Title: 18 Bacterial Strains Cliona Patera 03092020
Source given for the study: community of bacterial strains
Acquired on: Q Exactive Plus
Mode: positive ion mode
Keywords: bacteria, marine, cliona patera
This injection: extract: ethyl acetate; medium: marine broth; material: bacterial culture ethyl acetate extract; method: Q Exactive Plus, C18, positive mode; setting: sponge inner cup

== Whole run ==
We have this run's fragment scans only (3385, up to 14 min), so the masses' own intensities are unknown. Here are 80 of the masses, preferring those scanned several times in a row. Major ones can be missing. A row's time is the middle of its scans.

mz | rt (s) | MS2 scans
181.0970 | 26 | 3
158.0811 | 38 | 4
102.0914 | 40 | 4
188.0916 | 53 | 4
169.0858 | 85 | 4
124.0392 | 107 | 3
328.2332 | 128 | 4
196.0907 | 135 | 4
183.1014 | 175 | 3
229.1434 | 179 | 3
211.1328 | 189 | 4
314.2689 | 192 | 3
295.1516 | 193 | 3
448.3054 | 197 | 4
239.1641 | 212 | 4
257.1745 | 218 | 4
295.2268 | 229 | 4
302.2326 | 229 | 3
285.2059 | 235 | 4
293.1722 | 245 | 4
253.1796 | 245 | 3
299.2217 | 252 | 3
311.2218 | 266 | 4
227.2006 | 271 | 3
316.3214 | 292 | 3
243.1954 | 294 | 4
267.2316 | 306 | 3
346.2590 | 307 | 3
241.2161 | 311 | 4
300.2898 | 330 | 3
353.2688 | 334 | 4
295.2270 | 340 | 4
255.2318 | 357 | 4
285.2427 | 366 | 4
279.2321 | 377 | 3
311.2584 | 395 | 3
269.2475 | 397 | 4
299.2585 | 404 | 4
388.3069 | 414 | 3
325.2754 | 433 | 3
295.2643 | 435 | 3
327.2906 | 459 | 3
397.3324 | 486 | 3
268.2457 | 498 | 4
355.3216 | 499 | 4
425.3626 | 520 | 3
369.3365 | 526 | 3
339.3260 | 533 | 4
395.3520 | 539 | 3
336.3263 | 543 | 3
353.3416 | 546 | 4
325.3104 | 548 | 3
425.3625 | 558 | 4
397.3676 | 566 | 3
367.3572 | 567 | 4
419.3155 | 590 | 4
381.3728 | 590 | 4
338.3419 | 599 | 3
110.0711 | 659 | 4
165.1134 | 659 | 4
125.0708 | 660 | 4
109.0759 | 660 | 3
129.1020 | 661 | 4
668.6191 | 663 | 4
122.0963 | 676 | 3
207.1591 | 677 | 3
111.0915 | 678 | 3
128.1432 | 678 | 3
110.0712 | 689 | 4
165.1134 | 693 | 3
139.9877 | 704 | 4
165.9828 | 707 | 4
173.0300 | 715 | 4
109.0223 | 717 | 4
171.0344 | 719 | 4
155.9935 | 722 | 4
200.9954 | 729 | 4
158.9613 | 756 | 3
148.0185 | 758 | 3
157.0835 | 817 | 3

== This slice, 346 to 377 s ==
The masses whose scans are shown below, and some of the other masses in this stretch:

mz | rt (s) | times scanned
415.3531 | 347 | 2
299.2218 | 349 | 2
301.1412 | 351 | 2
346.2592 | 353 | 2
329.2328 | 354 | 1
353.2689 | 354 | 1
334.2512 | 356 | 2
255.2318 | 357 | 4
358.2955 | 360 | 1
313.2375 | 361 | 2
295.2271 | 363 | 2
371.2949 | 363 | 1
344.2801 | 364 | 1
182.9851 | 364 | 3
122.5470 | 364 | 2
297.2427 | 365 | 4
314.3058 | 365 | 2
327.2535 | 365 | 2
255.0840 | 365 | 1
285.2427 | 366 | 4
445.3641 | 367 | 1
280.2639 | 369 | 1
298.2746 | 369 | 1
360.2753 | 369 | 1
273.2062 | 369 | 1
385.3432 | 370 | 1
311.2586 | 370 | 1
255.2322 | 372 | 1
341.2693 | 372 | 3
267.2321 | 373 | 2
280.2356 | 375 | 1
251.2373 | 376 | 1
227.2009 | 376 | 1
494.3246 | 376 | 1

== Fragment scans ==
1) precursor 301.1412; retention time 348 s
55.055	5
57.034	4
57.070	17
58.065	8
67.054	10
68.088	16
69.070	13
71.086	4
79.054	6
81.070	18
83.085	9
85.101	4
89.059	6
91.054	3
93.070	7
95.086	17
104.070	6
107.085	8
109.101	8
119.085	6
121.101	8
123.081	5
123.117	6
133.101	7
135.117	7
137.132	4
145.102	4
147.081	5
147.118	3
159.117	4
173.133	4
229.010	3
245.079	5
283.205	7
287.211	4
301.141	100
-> Precursor loses C4H8 to 245.079. C16H22NaO4+; most likely C16H22O4 as [M+Na]+. No structure assigned.

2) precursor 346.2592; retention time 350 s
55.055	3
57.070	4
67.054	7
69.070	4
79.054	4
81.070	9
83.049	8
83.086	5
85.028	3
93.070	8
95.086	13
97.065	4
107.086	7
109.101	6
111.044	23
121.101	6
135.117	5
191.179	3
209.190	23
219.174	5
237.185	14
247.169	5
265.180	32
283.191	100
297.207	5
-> Assigned ions: 283.191 C16H27O4+, 265.180 C16H25O3+, 209.190 C14H25O+. C18H36NO5+; most likely C18H32O5 as [M+NH4]+. No structure assigned.

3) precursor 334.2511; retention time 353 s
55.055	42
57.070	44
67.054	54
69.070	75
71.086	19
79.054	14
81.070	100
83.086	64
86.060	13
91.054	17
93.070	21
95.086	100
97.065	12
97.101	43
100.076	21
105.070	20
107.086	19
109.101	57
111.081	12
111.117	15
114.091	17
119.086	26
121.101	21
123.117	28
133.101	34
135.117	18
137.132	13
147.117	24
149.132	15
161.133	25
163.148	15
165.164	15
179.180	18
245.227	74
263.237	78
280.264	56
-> Low-mass fragments fit 109.101 C8H13+, 95.086 C7H11+, 83.086 C6H11+, 81.070 C6H9+, 69.070 C5H9+. No formula scored well. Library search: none.

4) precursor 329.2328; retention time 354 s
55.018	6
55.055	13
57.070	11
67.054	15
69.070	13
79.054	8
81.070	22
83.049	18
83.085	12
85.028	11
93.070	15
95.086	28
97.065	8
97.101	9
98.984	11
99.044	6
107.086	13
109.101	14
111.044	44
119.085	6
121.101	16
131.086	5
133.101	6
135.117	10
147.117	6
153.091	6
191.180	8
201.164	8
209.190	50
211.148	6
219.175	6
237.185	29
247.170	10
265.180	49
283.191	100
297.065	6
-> Elutes with scan 2, and together they fit one molecule, C18H32O5, as [M+NH4]+ there and [M+H]+ here. That would make the ion C18H33O5+.

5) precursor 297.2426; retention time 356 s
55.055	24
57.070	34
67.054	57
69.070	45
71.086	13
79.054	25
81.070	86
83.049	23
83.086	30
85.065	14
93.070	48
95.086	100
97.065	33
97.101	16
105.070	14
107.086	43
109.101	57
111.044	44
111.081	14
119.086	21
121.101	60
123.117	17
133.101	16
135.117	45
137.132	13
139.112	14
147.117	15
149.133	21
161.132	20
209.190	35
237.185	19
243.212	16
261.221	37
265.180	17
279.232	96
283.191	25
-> Precursor loses H2O to 279.232, 2 H2O to 261.221, 3 H2O to 243.212. Assigned ions: 279.232 C18H31O2+, 95.086 C7H11+, 81.070 C6H9+. A weak lead: FA 18:1;O2, C18H34O4, [M+H-H2O]+.

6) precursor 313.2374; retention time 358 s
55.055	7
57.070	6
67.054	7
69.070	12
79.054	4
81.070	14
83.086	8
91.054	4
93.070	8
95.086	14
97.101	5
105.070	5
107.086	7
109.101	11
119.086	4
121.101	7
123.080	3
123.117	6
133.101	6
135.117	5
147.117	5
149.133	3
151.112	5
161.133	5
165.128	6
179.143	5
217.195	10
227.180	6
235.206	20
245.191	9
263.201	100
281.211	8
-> Assigned product ions: 263.201 C17H27O2+, 235.206 C16H27O+, 81.070 C6H9+. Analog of Acaranoic acid (CCCCCCCCCCC1CC(C(=O)O)C(C)C(=O)O1); mass difference +14.0157, +CH2. So [M+H]+ of C18H32O4. The formula is firmer than the structure.

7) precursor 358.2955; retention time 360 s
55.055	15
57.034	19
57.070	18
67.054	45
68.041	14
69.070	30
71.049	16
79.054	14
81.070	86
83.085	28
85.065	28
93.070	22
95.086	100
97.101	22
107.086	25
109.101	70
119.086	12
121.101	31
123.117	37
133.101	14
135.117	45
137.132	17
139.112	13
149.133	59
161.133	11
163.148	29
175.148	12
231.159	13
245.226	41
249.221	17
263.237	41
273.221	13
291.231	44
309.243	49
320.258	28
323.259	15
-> Fragment formulas: 109.101 C8H13+, 95.086 C7H11+, 81.070 C6H9+. Composition C20H40NO4+; not identified further.

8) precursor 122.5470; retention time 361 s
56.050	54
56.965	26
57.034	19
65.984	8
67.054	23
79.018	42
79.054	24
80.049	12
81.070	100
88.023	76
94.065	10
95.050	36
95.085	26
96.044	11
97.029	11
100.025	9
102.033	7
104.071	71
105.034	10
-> No formula scored well. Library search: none.

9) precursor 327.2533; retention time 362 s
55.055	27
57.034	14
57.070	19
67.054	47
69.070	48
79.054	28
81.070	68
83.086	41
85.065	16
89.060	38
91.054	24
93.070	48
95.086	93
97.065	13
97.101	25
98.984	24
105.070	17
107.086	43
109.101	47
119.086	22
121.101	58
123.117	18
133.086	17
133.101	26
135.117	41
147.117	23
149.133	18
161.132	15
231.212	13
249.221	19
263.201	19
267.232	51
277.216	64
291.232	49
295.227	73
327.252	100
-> Peaks explained: 295.227 C18H31O3+, 95.086 C7H11+, 81.070 C6H9+. C19H35O4+; most likely C19H34O4 as [M+H]+. No structure assigned.

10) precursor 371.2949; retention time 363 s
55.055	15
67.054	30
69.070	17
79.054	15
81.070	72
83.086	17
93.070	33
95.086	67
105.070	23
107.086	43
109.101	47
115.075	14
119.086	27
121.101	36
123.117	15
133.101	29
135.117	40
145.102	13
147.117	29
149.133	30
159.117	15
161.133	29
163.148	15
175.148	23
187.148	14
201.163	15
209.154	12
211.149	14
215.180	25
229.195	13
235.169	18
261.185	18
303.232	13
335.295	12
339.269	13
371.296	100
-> Peaks explained: 135.117 C10H15+, 109.101 C8H13+, 107.086 C8H11+, 95.086 C7H11+, 93.070 C7H9+, 81.070 C6H9+. Composition C25H39O2+; not identified further. Class: Steroids and steroid derivatives.

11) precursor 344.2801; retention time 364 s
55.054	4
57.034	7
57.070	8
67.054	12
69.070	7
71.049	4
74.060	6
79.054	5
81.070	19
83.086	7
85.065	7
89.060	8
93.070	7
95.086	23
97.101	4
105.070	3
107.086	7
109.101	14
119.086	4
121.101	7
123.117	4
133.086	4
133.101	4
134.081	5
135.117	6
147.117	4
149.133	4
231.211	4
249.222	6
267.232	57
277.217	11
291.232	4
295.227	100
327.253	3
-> Appears at about the same time as scan 9, and together they fit one molecule, C19H34O4, as [M+H]+ there and [M+NH4]+ here. So this ion is probably C19H38NO4+.

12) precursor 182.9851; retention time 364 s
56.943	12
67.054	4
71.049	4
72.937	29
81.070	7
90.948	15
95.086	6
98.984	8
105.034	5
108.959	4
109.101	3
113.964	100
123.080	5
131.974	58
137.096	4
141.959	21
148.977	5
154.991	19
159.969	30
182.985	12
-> Precursor loses CO to 154.991. No formula scored well. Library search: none.

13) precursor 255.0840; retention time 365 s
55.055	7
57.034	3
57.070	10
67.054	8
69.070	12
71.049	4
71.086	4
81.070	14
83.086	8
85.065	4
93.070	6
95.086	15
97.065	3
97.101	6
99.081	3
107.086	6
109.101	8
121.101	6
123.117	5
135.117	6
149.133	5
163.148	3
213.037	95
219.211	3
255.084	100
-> Precursor loses C3H6 to 213.037. Ranked ion formulas (unconfirmed): C16H15OS+, score 0.50; C10H16NaO6+, score 0.22. Top candidate: [M+H]+ of C16H14OS. If C16H15OS+: fragments: 213.037 C13H9OS+, 81.070 C6H9+, 69.070 C5H9+, 57.070 C4H9+. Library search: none.

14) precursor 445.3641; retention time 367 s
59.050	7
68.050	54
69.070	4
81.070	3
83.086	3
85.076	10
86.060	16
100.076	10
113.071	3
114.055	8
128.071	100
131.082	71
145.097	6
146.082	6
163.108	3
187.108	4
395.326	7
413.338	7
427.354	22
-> Assigned product ions: 131.082 C5H11N2O2+, 128.071 C6H10NO2+. Ion formula probably C24H49N2O5+.

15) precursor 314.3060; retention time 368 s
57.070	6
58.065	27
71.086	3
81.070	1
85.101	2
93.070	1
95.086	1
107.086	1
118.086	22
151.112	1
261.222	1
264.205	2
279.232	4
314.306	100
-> Assigned product ions: 118.086 C5H12NO2+, 71.086 C5H11+, 58.065 C3H8N+, 57.070 C4H9+. C19H40NO2+; most likely C19H40NO2 as [M]+. No structure assigned.
Structure candidates for C19H40NO2 [M]+, most likely first:
  (2-methoxy-2-oxoethyl)-dimethyl-tetradecylazanium, CCCCCCCCCCCCCC[N+](C)(C)CC(=O)OC (0.34)
  other (0.66)

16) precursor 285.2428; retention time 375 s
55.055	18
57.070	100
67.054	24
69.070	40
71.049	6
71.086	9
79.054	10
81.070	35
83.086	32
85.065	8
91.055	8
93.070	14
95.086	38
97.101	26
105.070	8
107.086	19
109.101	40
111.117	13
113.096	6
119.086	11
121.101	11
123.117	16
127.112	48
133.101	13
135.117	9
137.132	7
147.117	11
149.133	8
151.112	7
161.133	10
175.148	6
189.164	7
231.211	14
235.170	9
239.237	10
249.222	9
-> Fragment formulas: 127.112 C8H15O+, 109.101 C8H13+, 69.070 C5H9+, 57.070 C4H9+. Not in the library, but it fragments like FA 18:2;O offset by -12.0000 = -C. That gives C17H32O3 ([M+H]+). The scaffold is a hypothesis.

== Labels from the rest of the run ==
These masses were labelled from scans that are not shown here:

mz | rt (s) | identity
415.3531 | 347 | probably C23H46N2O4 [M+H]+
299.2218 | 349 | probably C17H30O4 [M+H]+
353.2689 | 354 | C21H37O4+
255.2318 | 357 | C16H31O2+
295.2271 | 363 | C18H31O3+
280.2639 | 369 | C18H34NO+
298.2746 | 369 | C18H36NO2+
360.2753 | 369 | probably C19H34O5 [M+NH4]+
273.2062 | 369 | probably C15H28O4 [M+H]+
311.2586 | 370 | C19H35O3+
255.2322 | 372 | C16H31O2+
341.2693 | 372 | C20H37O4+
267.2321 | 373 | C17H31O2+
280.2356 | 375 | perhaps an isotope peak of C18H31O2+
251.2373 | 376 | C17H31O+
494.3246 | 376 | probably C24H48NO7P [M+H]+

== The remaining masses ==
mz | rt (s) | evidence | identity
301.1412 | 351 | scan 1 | probably C16H22O4 [M+Na]+
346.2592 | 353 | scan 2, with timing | probably [M+NH4]+ of the molecule that gives 329.2328 (C18H32O5)
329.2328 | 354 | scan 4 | probably C18H32O5 [M+H]+
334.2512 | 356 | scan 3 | not assigned
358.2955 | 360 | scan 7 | C20H40NO4+
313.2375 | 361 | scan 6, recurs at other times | probably C18H32O4 [M+H]+ (perhaps background, or a peak's tail)
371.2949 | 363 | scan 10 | C25H39O2+
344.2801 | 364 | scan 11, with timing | probably [M+NH4]+ of the molecule that gives 327.2535 (C19H34O4)
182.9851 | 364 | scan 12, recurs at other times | not assigned (perhaps background, or a peak's tail)
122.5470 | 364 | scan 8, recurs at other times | not assigned (perhaps background, or a peak's tail)
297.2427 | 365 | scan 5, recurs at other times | tentatively FA 18:1;O2, C18H34O4 [M+H-H2O]+ (perhaps background, or a peak's tail)
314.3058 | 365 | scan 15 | probably C19H40NO2 [M]+
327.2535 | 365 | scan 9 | probably C19H34O4 [M+H]+
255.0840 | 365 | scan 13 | not assigned
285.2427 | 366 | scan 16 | probably C17H32O3 [M+H]+
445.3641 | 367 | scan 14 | tentatively C24H49N2O5+
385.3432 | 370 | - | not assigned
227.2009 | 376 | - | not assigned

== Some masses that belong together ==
- At 354 s, 2 masses probably come from one molecule, C18H32O5: 329.2328 [M+H]+ and 346.2592 [M+NH4]+.
- At 365 s, 2 masses probably come from one molecule, C19H34O4: 327.2535 [M+H]+ and 344.2801 [M+NH4]+.